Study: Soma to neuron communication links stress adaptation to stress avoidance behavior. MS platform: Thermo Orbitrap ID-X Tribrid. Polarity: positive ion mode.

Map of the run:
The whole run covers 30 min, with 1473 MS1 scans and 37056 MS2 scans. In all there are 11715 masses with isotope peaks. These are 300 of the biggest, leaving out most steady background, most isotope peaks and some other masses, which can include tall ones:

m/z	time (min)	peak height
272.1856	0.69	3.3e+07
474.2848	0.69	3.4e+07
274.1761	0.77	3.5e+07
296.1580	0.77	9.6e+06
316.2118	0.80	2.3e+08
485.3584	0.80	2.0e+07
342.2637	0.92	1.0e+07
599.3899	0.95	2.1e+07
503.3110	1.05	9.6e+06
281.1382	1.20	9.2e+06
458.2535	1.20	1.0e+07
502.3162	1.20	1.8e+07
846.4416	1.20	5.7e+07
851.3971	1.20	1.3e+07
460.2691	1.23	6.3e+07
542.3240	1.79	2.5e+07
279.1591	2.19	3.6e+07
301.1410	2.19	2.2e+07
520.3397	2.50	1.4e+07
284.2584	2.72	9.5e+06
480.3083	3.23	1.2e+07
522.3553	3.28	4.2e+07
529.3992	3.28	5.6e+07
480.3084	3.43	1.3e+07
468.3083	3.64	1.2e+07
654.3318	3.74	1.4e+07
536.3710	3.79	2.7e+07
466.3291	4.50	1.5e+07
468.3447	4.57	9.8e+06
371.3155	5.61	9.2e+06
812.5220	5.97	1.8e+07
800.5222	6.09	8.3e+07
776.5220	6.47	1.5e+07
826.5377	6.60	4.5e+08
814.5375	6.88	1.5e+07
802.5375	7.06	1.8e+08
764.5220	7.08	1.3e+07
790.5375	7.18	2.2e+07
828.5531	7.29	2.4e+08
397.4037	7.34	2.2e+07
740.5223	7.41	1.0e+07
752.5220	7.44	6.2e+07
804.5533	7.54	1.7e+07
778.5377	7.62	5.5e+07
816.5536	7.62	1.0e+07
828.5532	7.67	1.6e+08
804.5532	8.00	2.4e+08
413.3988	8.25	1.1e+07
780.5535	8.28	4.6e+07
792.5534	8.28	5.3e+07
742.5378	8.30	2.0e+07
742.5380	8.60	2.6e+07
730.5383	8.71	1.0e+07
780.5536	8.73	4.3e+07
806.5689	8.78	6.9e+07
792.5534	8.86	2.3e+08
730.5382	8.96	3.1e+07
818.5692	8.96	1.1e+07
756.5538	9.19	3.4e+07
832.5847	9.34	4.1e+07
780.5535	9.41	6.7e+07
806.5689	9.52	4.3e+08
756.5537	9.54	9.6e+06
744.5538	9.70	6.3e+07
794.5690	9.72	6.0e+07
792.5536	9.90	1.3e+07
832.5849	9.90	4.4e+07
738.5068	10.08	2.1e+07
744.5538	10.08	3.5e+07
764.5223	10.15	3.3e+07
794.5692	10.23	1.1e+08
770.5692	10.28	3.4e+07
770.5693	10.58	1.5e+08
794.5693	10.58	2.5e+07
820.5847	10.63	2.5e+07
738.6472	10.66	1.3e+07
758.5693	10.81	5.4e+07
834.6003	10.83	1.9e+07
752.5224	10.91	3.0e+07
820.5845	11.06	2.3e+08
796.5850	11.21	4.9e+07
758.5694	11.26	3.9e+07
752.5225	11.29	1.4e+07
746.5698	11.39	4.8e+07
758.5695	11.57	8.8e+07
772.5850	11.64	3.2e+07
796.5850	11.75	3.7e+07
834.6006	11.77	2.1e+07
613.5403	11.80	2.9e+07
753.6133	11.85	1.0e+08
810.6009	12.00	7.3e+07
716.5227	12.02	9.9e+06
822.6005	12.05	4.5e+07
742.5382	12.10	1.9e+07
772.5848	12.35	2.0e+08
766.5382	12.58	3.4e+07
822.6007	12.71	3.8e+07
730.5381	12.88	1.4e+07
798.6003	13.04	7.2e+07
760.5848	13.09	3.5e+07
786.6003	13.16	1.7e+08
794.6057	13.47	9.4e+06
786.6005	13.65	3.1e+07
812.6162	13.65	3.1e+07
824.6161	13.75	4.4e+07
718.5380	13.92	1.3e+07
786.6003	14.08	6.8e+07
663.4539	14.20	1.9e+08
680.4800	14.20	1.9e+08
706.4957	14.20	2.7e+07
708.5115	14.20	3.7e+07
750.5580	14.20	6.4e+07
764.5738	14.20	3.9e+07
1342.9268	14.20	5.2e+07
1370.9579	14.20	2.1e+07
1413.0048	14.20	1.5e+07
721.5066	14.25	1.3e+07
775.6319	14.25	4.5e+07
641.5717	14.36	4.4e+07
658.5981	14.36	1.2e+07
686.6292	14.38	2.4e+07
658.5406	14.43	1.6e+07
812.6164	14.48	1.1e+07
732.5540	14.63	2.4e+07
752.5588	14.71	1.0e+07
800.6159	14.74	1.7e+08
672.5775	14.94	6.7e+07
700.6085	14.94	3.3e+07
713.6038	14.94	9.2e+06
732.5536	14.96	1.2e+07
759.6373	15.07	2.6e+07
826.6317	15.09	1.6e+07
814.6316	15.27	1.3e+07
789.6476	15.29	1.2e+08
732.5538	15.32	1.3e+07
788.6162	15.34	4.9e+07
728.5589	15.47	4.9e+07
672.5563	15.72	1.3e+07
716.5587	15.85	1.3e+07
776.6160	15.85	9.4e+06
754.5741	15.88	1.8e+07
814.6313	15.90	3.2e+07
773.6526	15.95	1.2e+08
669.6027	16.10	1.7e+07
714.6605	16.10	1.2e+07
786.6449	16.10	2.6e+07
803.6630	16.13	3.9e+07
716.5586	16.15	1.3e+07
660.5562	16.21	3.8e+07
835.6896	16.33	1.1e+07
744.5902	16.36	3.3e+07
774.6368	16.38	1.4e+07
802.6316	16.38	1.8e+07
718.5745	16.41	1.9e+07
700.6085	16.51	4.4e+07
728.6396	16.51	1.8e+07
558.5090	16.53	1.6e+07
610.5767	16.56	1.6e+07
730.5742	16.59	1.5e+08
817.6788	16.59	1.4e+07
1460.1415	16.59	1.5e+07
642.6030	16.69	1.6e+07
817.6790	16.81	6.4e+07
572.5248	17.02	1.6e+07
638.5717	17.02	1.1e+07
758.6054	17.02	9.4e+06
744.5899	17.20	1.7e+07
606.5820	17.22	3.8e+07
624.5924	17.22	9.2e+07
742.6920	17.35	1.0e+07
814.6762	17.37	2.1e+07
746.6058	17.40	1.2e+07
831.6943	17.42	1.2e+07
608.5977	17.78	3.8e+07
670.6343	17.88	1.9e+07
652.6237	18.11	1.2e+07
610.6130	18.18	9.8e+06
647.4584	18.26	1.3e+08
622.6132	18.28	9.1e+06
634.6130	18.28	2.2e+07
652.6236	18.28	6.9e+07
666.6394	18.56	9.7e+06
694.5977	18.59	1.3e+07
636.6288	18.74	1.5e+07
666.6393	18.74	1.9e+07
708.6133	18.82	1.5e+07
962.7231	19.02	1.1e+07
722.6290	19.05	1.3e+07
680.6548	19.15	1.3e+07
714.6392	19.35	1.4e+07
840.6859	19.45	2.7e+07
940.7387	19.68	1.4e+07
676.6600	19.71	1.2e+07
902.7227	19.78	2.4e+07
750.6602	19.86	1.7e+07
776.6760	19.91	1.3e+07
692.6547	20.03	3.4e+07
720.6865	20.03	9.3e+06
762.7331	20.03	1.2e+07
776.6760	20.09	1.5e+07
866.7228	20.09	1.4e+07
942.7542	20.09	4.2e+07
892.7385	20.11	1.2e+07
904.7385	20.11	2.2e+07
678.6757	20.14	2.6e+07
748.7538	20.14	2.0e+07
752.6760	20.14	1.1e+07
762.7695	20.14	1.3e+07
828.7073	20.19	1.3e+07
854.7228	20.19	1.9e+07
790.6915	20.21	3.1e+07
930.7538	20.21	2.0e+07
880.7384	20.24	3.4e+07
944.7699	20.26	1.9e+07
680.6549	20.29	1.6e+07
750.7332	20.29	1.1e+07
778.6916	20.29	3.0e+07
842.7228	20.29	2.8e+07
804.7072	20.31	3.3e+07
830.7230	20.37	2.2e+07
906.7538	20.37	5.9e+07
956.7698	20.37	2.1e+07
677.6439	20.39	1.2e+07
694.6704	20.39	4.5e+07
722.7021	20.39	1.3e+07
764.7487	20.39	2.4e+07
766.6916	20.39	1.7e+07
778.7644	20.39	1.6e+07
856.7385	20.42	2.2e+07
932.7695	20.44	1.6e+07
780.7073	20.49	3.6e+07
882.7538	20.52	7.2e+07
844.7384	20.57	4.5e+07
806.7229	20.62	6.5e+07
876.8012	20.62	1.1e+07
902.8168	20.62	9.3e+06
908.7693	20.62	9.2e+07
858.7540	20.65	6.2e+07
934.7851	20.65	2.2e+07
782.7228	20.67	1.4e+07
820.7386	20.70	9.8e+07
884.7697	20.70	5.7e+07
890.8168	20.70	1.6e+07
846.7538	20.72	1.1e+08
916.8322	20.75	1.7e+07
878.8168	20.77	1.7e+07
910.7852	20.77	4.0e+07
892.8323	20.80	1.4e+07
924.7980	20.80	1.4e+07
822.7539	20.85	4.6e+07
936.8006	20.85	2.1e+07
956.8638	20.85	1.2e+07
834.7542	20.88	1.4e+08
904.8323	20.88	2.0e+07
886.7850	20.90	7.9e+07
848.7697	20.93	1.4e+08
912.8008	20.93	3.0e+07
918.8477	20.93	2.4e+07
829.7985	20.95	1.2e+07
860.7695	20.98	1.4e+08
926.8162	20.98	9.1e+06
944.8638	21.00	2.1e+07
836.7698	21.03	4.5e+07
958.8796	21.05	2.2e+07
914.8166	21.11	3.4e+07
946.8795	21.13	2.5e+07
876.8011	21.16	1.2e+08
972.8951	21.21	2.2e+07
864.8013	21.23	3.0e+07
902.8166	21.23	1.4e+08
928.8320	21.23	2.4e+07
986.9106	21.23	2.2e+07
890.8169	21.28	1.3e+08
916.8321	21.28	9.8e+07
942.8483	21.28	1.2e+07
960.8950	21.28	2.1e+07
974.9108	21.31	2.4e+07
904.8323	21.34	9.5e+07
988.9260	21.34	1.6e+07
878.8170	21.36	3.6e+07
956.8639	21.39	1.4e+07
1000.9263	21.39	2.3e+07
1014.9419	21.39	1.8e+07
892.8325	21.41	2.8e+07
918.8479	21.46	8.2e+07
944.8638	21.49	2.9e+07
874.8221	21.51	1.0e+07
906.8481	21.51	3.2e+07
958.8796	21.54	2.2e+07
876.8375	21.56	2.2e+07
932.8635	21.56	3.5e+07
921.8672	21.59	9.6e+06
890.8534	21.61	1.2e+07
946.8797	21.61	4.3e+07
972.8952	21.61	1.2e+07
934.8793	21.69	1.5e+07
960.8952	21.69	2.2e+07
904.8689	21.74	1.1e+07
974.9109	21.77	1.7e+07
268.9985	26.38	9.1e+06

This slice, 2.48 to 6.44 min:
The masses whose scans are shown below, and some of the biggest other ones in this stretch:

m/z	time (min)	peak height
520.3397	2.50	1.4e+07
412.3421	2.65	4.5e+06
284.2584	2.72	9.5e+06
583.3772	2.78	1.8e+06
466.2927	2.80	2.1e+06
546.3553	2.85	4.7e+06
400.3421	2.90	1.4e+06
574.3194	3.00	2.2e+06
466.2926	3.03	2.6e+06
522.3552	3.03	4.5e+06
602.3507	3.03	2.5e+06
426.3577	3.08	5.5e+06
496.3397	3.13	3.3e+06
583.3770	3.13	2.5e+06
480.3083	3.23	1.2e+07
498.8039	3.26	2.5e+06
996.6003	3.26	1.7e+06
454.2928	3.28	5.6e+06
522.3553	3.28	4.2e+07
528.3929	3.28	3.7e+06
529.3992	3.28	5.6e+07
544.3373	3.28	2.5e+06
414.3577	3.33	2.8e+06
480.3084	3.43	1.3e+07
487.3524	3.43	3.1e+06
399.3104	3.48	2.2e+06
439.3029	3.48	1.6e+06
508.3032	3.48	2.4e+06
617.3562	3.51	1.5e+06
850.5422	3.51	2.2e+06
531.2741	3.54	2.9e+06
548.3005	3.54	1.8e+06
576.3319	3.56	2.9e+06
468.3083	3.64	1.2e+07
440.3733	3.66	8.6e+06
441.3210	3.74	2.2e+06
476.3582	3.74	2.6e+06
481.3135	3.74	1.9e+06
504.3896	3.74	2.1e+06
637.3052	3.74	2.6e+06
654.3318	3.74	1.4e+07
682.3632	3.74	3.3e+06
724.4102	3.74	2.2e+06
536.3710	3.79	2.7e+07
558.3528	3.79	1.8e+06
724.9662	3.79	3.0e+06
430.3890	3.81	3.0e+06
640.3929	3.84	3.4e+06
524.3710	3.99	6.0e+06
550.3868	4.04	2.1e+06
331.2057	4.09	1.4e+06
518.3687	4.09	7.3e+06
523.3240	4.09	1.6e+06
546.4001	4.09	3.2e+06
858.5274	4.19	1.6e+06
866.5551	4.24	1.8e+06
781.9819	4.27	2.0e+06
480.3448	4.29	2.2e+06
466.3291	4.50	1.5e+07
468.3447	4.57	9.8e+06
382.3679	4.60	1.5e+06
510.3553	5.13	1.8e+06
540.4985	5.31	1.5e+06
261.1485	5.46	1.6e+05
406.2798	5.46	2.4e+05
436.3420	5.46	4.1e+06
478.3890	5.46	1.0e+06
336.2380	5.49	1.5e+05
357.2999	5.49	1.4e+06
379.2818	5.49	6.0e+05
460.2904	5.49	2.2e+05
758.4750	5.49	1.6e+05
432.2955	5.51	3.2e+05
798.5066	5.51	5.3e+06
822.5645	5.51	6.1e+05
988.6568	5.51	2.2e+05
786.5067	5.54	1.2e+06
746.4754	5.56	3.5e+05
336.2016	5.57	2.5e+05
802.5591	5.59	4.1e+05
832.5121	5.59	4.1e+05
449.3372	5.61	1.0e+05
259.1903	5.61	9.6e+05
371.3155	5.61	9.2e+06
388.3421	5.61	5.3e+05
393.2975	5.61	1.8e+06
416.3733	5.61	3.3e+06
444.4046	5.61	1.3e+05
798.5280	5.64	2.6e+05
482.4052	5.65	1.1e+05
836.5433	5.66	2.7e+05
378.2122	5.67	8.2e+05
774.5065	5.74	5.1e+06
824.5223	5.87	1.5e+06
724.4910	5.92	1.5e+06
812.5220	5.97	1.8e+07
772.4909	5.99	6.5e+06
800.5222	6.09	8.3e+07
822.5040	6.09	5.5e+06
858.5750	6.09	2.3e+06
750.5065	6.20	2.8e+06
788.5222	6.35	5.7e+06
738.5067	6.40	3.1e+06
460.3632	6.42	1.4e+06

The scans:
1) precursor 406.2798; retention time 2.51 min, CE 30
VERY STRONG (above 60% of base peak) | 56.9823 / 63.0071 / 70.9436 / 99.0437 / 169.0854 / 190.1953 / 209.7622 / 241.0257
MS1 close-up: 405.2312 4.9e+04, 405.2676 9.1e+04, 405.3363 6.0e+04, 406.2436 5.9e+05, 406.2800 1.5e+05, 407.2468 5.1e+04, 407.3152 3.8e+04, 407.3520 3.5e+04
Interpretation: Tentative composition C20H40NO7+. This scan alone may not settle the call. Some main peaks are unassigned, so the spectrum may be mixed. The spectrum may be mixed.

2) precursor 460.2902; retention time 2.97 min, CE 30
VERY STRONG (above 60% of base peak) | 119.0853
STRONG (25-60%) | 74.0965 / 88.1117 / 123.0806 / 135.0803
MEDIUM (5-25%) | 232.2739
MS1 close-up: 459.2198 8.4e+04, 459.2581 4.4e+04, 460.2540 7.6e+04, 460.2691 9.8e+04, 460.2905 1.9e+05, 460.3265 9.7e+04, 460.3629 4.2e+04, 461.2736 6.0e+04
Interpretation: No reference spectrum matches. Tentative formulas, best first: C23H42NO8+ 0.81. Under C23H42NO8+: fragment formulas: 135.0803 C9H11O+, 123.0806 C8H11O+, 119.0853 C9H11+. The spectrum may be mixed.

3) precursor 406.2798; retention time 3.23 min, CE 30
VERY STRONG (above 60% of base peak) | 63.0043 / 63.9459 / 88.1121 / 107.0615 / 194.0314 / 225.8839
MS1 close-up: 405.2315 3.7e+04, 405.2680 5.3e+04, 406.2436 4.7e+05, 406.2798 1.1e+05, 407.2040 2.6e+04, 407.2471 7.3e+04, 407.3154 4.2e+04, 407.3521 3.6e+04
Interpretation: Tentative composition C20H40NO7+. This scan alone may not settle the call. Some main peaks are unassigned, so the spectrum may be mixed. The spectrum may be mixed.

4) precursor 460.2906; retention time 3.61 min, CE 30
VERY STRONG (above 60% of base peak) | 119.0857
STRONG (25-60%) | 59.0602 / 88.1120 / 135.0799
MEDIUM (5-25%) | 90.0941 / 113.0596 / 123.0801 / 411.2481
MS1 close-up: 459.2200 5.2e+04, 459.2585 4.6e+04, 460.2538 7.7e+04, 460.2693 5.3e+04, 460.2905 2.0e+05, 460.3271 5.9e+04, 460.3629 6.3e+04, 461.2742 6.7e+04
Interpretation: Tentative composition C23H42NO8+. This spectrum alone may not be enough to confirm it. The spectrum may be mixed.
Peaks: 135.0799 C9H11O+ | 123.0801 C8H11O+ | 119.0857 C9H11+ | 113.0596 C6H9O2+

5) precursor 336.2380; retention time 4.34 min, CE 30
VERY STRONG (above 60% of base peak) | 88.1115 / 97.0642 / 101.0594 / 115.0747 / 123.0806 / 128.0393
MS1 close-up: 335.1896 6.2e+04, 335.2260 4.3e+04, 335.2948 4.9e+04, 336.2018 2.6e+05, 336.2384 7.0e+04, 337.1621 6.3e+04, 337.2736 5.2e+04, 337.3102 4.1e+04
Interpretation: Ion formula C16H34NO6+; adduct and structure open.
Peaks: 123.0806 C8H11O+ | 115.0747 C6H11O2+ | 101.0594 C5H9O2+ | 97.0642 C6H9O+

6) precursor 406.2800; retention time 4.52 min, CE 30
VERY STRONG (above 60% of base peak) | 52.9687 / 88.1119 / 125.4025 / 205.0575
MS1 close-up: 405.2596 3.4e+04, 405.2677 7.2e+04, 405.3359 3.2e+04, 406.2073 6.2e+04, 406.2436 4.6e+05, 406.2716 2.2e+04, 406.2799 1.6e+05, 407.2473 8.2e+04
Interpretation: Tentative composition C20H40NO7+. This scan alone may not settle the call. The spectrum may be mixed.
Peaks: 88.1119 C5H14N+

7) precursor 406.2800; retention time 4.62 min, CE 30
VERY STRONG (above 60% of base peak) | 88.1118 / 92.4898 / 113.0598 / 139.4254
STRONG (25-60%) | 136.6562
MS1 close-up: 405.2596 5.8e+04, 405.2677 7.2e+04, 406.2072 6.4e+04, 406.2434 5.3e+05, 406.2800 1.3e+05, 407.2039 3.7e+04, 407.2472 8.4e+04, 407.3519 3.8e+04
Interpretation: Tentative composition C20H40NO7+. This scan alone may not settle the call. The spectrum may be mixed.

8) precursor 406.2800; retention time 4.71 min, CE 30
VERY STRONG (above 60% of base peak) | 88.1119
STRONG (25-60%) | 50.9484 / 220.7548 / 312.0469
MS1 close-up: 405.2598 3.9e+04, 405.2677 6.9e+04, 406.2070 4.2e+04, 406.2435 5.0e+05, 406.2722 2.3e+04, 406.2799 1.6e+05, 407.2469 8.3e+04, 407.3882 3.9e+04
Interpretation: Tentative composition C20H40NO7+. This scan alone may not settle the call. The spectrum may be mixed.

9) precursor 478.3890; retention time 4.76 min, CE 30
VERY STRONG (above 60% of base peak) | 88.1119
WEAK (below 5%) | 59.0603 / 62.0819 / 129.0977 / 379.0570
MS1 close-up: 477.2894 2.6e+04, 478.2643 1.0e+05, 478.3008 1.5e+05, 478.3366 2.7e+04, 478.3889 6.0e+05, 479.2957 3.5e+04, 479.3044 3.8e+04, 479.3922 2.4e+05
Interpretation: Tentative composition C29H52NO4+. Class: Steroids and steroid derivatives.
Peaks: 88.1119 C5H14N+

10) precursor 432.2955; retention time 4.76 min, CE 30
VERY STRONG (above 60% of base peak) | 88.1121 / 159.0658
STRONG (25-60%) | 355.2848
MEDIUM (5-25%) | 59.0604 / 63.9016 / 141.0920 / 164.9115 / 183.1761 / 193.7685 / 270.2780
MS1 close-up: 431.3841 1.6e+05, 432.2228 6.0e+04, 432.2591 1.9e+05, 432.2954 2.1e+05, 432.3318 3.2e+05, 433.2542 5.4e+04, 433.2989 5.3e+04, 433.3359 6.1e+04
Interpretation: Tentative composition C22H42NO7+. This scan alone may not settle the call. The spectrum may be mixed.
Peaks: 355.2848 C21H39O4+ loss of CH3NO3 | 270.2780 C17H36NO+ | 159.0658 C7H11O4+ | 88.1121 C5H14N+

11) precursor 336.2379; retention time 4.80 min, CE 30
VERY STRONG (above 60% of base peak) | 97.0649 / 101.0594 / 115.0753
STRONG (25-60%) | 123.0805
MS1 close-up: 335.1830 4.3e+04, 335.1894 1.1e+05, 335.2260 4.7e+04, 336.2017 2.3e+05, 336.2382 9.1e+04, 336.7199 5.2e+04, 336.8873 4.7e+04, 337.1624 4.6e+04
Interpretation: Tentative composition C16H34NO6+. The spectrum may be mixed.
Peaks: 123.0805 C8H11O+ | 115.0753 C6H11O2+ | 101.0594 C5H9O2+ | 97.0649 C6H9O+

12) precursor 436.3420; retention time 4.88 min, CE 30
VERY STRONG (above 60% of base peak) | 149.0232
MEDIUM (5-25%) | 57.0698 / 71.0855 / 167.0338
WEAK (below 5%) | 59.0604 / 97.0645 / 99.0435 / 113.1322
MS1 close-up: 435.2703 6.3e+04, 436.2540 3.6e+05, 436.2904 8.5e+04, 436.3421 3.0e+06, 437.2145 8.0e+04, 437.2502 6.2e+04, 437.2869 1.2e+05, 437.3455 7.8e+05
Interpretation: Ion C26H46NO4+, likely [M+NH4]+ of C26H42O4; structure open. Class: Benzene and substituted derivatives.
Peaks: 167.0338 C8H7O4+ | 149.0232 C8H5O3+ | 71.0855 C5H11+ | 57.0698 C4H9+

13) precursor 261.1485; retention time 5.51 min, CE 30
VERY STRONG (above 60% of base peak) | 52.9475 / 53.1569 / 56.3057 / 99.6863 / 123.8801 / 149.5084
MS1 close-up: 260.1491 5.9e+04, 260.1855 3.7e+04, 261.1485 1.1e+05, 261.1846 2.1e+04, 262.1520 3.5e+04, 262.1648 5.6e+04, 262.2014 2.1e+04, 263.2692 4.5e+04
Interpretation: Ion formula C16H21O3+; adduct and structure open. This ion alone may not settle the call. Some main peaks are unassigned, so the spectrum may be mixed.

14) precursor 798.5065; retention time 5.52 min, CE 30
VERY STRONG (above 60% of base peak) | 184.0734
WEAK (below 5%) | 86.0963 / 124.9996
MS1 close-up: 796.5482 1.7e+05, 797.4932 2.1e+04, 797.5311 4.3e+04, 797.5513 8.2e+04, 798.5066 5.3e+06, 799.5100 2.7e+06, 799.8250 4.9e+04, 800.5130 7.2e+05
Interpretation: Tentative composition C46H73NO8P+.
Peaks: 184.0734 C5H15NO4P+ | 86.0963 C5H12N+

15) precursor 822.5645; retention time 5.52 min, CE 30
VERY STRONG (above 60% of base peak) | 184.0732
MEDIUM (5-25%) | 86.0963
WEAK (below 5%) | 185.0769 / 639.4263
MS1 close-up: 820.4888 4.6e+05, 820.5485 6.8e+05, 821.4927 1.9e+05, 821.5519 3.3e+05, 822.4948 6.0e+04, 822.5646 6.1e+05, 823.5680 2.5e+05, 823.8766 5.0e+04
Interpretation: Probably PC 38:6;O, C46H80NO9P, as [M+H]+.
Peaks: 184.0732 C5H15NO4P+ | 86.0963 C5H12N+

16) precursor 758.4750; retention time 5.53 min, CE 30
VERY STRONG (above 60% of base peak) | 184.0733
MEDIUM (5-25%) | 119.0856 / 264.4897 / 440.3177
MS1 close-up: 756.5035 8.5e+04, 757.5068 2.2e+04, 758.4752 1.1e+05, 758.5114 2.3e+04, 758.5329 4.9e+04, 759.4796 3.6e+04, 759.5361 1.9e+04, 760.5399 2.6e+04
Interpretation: Tentative composition C41H70NNaO8P+. Class: Glycerophospholipids. This ion alone may not settle the call.
Peaks: 119.0856 C9H11+

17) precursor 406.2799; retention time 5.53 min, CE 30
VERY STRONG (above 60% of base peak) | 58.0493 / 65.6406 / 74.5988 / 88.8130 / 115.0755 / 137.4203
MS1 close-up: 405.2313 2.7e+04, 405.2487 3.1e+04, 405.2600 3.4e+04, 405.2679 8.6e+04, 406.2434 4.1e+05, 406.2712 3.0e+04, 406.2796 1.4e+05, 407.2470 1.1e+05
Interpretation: Tentative composition C20H40NO7+. This scan alone may not settle the call. Some main peaks are unassigned, so the spectrum may be mixed. The spectrum may be mixed.

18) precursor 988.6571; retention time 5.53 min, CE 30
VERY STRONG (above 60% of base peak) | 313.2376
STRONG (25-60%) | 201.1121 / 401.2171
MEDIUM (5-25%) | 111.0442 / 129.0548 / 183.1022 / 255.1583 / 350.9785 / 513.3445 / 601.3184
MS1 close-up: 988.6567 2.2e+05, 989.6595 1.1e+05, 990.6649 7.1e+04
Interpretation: Tentative composition C52H94NO16+.
Peaks: 513.3445 C31H47NO5+• | 401.2171 C20H33O8+ | 313.2376 C18H33O4+ | 255.1583 C14H23O4+ | 201.1121 C10H17O4+ | 183.1022 C10H15O3+ | 129.0548 C6H9O3+ | 111.0442 C6H7O2+

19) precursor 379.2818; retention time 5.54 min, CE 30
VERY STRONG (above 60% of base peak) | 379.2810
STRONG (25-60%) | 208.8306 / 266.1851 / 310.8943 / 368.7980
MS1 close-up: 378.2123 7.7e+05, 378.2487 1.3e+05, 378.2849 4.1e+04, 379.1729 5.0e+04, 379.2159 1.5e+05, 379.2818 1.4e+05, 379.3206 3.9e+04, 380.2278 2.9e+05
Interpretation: Ion formula C21H40NaO4+; adduct and structure open. This ion alone may not settle the call. The spectrum may be mixed.

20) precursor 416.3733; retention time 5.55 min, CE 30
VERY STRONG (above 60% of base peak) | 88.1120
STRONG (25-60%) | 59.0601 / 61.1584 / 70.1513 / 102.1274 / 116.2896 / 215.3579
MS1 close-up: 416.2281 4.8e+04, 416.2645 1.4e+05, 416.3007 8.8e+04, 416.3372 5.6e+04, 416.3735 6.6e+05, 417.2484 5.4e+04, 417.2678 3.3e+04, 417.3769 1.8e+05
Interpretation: Ion formula C24H50NO4+; adduct and structure open. This scan alone may not settle the call. Some main peaks are unassigned, so the spectrum may be mixed.

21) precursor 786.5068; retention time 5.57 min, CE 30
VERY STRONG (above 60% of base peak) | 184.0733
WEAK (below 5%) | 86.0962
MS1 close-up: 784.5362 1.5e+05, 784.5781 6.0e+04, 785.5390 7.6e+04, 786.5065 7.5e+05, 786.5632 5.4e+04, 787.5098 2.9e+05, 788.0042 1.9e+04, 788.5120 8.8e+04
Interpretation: Tentative composition C45H73NO8P+. Class: Glycerophospholipids.
Peaks: 184.0733 C5H15NO4P+

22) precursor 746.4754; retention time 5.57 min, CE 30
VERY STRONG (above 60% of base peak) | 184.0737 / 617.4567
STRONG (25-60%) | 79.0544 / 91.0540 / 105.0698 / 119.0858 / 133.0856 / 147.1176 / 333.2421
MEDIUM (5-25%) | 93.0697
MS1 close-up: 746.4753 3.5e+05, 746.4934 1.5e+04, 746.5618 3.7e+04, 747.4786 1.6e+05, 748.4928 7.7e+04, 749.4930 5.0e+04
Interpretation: Tentative composition C40H70NNaO8P+. This ion alone may not settle the call.
Peaks: 617.4567 C37H64NO4P+• | 333.2421 C21H33O3+ | 119.0858 C9H11+ | 105.0698 C8H9+ | 93.0697 C7H9+ | 91.0540 C7H7+ | 79.0544 C6H7+

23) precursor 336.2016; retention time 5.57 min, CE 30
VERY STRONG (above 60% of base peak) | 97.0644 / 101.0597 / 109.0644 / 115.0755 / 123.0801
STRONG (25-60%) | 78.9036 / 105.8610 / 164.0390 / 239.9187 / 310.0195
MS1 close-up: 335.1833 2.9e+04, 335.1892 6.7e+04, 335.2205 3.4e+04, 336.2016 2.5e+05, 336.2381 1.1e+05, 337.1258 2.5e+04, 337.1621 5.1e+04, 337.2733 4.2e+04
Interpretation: Tentative composition C15H30NO7+.
Peaks: 123.0801 C8H11O+ | 115.0755 C6H11O2+ | 109.0644 C7H9O+ | 101.0597 C5H9O2+ | 97.0644 C6H9O+

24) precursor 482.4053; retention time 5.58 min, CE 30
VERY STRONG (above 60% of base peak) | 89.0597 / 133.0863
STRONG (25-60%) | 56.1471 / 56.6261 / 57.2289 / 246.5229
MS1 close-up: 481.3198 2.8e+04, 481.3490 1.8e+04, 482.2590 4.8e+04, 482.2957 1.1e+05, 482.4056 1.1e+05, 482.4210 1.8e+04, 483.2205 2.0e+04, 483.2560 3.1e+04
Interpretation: Ion C25H56NO7+, likely [M+NH4]+ of C25H52O7; structure open. Class: Organooxygen compounds. The spectrum may be mixed.
Candidates for C25H52O7 [M+NH4]+, with the chance of each: CCCCCCCCCCCCCOCCOCCOCCOCCOCCOCCO 15% | CC(C)CCCCCCCCCCOCCOCCOCCOCCOCCOCCO 5% | other 80%

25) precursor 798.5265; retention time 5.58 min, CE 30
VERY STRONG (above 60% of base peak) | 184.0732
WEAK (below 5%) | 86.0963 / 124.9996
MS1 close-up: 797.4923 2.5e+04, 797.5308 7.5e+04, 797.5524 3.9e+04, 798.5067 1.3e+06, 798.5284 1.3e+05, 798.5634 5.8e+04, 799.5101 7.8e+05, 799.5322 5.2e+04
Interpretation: Tentative composition C43H77NO10P+. Class: Glycerophospholipids. The spectrum may be mixed.
Peaks: 184.0732 C5H15NO4P+

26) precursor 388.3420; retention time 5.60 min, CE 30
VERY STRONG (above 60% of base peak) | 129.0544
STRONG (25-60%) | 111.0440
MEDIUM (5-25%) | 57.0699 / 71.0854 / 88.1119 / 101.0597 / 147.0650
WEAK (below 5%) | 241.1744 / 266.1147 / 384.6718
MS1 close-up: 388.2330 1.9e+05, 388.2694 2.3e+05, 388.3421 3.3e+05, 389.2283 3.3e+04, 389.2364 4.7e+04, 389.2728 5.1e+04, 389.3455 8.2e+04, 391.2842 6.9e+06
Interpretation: Ion formula C22H46NO4+; adduct and structure open. Class: Fatty Acyls.
Peaks: 147.0650 C6H11O4+ | 129.0544 C6H9O3+ | 111.0440 C6H7O2+ | 101.0597 C5H9O2+ | 71.0854 C5H11+ | 57.0699 C4H9+

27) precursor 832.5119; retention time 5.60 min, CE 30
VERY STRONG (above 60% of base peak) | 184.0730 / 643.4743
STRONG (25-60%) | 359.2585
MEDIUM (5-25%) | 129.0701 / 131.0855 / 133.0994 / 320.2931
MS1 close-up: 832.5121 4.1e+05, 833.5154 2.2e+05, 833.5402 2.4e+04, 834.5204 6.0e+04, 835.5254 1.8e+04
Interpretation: Tentative composition C46H75NO10P+.
Peaks: 359.2585 C23H35O3+ | 184.0730 C5H15NO4P+ | 131.0855 C10H11+ | 129.0701 C10H9+

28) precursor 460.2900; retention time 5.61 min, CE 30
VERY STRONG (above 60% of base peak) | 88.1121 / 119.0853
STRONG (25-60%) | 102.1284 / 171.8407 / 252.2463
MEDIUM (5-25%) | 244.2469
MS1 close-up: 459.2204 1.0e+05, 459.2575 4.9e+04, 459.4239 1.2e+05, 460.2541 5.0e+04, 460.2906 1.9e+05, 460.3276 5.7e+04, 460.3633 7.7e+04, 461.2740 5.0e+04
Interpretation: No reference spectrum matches. No confident formula. Small ions: 119.0853 C9H11+, 88.1121 C5H14N+. The spectrum may be mixed.

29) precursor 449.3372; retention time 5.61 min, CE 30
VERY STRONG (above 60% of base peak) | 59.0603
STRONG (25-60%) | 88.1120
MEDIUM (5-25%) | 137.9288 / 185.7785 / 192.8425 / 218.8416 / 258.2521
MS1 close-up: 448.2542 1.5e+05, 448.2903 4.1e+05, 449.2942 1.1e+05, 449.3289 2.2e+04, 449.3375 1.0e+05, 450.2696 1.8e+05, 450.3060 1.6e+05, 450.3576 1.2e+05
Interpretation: Tentative composition C26H45N2O4+. This scan alone may not settle the call. The spectrum may be mixed.
Peaks: 88.1120 C5H14N+ | 59.0603 C2H7N2+

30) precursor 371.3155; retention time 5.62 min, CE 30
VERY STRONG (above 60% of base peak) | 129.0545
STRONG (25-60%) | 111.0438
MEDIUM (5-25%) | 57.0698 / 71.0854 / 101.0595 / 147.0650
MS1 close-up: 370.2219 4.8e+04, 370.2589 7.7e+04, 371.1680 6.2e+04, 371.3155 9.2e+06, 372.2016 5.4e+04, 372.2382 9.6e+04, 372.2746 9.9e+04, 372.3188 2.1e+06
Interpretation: Comes out with scan 26, and together they fit one molecule, C22H42O4, as [M+NH4]+ there and [M+H]+ here. C22H42O4, seen as [M+H]+. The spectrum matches Di(2-ethylhexyl) adipate, CCCCC(CC)COC(=O)CCCCC(=O)OCC(CC)CCCC (MSI level 2). Compound class: Lipids and lipid-like molecules > Fatty Acyls.
Peaks: 147.0650 C6H11O4+ | 129.0545 C6H9O3+ | 111.0438 C6H7O2+ | 101.0595 C5H9O2+ | 71.0854 C5H11+ | 57.0698 C4H9+

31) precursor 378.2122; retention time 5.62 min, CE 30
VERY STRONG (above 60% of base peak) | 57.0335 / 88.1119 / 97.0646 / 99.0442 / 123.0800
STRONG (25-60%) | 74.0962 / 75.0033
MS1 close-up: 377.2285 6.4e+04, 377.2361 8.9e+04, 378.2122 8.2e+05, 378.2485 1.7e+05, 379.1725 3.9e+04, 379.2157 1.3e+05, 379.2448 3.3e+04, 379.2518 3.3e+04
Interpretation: Tentative composition C17H32NO8+. This scan alone may not settle the call.
Peaks: 123.0800 C8H11O+ | 99.0442 C5H7O2+ | 97.0646 C6H9O+ | 88.1119 C5H14N+ | 74.0962 C4H12N+ | 57.0335 C3H5O+

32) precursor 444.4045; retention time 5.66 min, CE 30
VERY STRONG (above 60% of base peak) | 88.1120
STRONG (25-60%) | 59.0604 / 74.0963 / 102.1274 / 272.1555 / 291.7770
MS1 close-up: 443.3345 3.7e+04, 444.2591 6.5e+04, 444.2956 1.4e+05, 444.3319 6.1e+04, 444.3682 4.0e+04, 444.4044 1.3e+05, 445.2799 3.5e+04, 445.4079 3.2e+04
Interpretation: Tentative composition C26H54NO4+. The spectrum may be mixed.

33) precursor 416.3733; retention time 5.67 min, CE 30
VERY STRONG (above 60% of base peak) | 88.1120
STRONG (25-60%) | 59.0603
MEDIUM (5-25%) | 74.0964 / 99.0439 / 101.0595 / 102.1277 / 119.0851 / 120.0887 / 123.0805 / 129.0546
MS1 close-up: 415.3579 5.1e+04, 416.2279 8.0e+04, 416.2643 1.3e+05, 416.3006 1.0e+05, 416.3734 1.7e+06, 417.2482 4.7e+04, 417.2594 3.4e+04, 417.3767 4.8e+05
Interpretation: Ion formula C24H50NO4+; adduct and structure open.
Peaks: 129.0546 C6H9O3+ | 123.0805 C8H11O+ | 119.0851 C9H11+ | 101.0595 C5H9O2+ | 99.0439 C5H7O2+

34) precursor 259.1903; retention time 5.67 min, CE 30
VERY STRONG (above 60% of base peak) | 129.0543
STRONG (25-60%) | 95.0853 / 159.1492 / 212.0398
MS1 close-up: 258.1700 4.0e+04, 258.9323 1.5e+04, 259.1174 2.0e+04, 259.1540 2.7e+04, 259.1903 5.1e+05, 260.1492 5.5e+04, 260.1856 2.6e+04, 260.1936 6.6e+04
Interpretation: Ion formula C14H27O4+; adduct and structure open.
Peaks: 129.0543 C6H9O3+ | 95.0853 C7H11+
Candidates for C14H26O4 [M+H]+, with the chance of each: Diisobutyl adipate, CC(C)COC(=O)CCCCC(=O)OCC(C)C 25% | dibutyladipate, CCCCOC(=O)CCCCC(=O)OCCCC 4% | other 71%

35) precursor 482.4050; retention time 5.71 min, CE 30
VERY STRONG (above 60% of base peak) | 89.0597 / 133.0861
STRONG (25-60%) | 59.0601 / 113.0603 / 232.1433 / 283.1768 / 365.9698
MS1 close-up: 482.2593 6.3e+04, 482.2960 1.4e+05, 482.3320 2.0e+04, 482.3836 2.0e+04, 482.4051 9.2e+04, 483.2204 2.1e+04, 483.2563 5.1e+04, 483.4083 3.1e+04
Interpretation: Ion C25H56NO7+, likely [M+NH4]+ of C25H52O7; structure open. Class: Organooxygen compounds. The spectrum may be mixed.
Peaks: 113.0603 C6H9O2+
Candidates for C25H52O7 [M+NH4]+, with the chance of each: CCCCCCCCCCCCCOCCOCCOCCOCCOCCOCCO 28% | CCCCCCCCCCCC(C)OCCOCCOCCOCCOCCOCCO (in silico) 6% | other 66%

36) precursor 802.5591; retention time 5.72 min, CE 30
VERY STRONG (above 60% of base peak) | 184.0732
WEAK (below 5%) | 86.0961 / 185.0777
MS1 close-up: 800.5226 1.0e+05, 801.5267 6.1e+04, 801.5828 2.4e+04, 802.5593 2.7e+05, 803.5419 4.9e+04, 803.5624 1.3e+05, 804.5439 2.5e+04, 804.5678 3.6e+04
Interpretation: Tentative composition C43H81NO10P+.
Peaks: 184.0732 C5H15NO4P+

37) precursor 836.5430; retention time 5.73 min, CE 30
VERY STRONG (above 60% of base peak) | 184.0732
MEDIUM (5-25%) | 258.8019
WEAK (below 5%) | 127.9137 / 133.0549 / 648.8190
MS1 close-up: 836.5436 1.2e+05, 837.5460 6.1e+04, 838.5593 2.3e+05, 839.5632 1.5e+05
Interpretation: Ion C46H79NO10P+, likely [M+H]+ of C46H78NO10P; structure open. Class: Glycerophospholipids.
Peaks: 184.0732 C5H15NO4P+

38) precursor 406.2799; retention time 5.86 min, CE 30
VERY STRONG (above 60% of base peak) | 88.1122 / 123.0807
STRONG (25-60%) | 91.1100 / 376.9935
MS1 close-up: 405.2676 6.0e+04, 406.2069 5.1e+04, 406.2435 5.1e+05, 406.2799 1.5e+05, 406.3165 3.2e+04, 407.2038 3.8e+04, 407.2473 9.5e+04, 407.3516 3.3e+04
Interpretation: Tentative composition C20H40NO7+. This scan alone may not settle the call. The spectrum may be mixed.
Peaks: 123.0807 C8H11O+ | 88.1122 C5H14N+

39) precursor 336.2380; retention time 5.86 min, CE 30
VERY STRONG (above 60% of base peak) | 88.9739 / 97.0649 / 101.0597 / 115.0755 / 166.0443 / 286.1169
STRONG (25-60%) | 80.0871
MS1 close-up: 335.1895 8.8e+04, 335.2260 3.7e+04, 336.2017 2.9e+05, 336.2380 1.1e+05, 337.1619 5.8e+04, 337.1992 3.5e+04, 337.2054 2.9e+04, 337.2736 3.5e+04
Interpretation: Tentative composition C16H34NO6+. The spectrum may be mixed.
Peaks: 115.0755 C6H11O2+ | 101.0597 C5H9O2+ | 97.0649 C6H9O+

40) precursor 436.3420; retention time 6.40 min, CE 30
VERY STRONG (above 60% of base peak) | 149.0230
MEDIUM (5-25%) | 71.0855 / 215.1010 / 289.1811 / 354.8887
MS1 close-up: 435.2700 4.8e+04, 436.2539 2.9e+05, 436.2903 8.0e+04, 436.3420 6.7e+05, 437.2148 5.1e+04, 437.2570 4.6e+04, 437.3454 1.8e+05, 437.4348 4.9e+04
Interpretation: Ion formula C26H46NO4+; adduct and structure open. Class: Benzene and substituted derivatives.
Peaks: 149.0230 C8H5O3+ | 71.0855 C5H11+

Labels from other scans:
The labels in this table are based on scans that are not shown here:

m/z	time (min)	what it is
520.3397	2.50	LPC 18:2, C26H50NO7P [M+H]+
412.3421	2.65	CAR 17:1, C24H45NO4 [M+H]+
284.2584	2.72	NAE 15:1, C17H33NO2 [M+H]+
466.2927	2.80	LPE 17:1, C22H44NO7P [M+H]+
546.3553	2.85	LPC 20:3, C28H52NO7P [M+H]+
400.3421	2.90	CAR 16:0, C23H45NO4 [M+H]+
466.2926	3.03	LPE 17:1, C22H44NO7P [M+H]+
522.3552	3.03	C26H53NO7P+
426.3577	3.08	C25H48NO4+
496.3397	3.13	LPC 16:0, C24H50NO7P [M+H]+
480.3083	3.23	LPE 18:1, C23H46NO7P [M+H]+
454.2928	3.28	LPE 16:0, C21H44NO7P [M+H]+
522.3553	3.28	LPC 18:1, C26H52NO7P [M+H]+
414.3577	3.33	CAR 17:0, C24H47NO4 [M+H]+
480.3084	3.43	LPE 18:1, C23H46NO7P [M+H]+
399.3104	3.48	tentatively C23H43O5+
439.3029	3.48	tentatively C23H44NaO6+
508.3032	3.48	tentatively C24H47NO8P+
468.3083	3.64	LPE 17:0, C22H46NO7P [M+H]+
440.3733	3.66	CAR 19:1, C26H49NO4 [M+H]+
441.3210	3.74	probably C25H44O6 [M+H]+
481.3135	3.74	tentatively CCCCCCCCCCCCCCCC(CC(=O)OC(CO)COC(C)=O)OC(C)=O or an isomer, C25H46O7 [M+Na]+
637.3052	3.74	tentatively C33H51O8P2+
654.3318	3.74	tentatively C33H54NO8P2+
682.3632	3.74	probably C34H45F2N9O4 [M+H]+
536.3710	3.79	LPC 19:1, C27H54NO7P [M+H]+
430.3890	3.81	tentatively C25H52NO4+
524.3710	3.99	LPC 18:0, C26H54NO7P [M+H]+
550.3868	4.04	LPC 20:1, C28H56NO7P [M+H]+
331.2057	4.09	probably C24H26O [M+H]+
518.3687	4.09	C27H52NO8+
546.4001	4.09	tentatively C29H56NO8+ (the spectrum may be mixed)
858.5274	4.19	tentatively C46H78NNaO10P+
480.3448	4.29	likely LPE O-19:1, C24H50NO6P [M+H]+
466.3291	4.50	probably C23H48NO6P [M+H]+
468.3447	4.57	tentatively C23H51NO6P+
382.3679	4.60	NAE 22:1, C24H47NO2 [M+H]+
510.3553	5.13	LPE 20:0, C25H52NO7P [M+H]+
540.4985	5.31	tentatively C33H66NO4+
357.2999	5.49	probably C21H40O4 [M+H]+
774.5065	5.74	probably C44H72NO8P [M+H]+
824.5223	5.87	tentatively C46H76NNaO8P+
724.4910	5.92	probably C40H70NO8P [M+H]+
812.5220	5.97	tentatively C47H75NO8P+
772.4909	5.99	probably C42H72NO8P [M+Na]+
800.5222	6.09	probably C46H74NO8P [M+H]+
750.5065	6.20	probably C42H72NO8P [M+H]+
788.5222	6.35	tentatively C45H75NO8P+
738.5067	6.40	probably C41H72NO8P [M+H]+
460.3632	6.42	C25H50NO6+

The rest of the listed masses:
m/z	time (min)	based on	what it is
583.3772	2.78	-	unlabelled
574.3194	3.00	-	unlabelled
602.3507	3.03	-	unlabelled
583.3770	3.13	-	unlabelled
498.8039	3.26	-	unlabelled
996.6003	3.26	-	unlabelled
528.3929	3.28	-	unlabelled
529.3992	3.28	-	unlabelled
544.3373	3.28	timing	probably [M+Na]+ of the molecule that gives 522.3553 (LPC 18:1)
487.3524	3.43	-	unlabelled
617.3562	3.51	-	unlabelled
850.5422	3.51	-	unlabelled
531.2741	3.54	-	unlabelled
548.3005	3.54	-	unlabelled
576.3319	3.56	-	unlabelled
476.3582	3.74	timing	probably [M+NH4]+ of the molecule that gives 481.3135 (C25H46O7)
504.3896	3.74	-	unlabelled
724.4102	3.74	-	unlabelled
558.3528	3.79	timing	probably [M+Na]+ of the molecule that gives 536.3710 (LPC 19:1)
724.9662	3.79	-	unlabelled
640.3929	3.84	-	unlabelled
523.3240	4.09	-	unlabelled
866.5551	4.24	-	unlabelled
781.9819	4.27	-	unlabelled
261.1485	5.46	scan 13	probably C16H21O3+ (the spectrum may be mixed)
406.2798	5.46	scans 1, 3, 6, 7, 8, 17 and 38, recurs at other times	tentatively C20H40NO7+ (the spectrum may be mixed) (perhaps background, or a peak's tail)
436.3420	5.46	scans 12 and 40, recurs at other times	probably C26H42O4 [M+NH4]+ (perhaps background, or a peak's tail)
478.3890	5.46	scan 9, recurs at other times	tentatively C29H52NO4+ (perhaps background, or a peak's tail)
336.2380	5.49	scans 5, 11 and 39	C16H34NO6+
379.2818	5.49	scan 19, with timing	probably [M+Na]+ of the molecule that gives 357.2999 (C21H40O4)
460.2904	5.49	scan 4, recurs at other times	tentatively C23H42NO8+ (the spectrum may be mixed) (perhaps background, or a peak's tail)
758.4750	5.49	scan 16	tentatively C41H70NNaO8P+
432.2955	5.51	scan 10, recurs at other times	tentatively C22H42NO7+ (the spectrum may be mixed) (perhaps background, or a peak's tail)
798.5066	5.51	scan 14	tentatively C46H73NO8P+
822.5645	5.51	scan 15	likely PC 38:6;O, C46H80NO9P [M+H]+
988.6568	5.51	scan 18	tentatively C52H94NO16+
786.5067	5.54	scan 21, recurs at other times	tentatively C45H73NO8P+ (perhaps background, or a peak's tail)
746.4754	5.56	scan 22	tentatively C40H70NNaO8P+
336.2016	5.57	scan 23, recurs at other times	tentatively C15H30NO7+ (perhaps background, or a peak's tail)
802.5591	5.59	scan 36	tentatively C43H81NO10P+
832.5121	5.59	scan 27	tentatively C46H75NO10P+
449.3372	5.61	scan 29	tentatively C26H45N2O4+ (the spectrum may be mixed)
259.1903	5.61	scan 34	C14H27O4+
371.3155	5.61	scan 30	putatively Di(2-ethylhexyl) adipate, C22H42O4 [M+H]+, usually a lab contaminant
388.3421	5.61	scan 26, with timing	probably [M+NH4]+ of the molecule that gives 371.3155 (putatively Di(2-ethylhexyl) adipate), usually a lab contaminant
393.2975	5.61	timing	probably [M+Na]+ of the molecule that gives 371.3155 (putatively Di(2-ethylhexyl) adipate), usually a lab contaminant
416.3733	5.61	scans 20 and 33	probably C24H50NO4+ (the spectrum may be mixed)
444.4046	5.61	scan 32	tentatively C26H54NO4+ (the spectrum may be mixed)
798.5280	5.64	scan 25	tentatively C43H77NO10P+ (the spectrum may be mixed)
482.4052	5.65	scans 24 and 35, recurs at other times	probably C25H52O7 [M+NH4]+ (the spectrum may be mixed) (perhaps background, or a peak's tail)
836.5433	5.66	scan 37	probably C46H78NO10P [M+H]+
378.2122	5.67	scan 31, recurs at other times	tentatively C17H32NO8+ (perhaps background, or a peak's tail)
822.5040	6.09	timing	probably [M+Na]+ of the molecule that gives 800.5222 (C46H74NO8P)
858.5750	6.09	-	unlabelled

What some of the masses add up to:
- At 3.28 min, 2 masses probably come from one molecule, LPC 18:1 (C26H52NO7P): 522.3553 [M+H]+ and 544.3373 [M+Na]+.
- At 3.74 min, 2 masses probably come from one molecule, tentatively CCCCCCCCCCCCCCCC(CC(=O)OC(CO)COC(C)=O)OC(C)=O or an isomer (C25H46O7): 481.3135 [M+Na]+ and 476.3582 [M+NH4]+.
- At 3.79 min, 2 masses probably come from one molecule, LPC 19:1 (C27H54NO7P): 536.3710 [M+H]+ and 558.3528 [M+Na]+.
- At 5.49 min, 2 masses probably come from one molecule, C21H40O4: 357.2999 [M+H]+ and 379.2818 [M+Na]+.
- At 5.61 min, 3 masses probably come from one molecule, putatively Di(2-ethylhexyl) adipate (C22H42O4), usually a lab contaminant: 371.3155 [M+H]+, 393.2975 [M+Na]+ and 388.3421 [M+NH4]+.
- At 6.09 min, 2 masses probably come from one molecule, C46H74NO8P: 800.5222 [M+H]+ and 822.5040 [M+Na]+.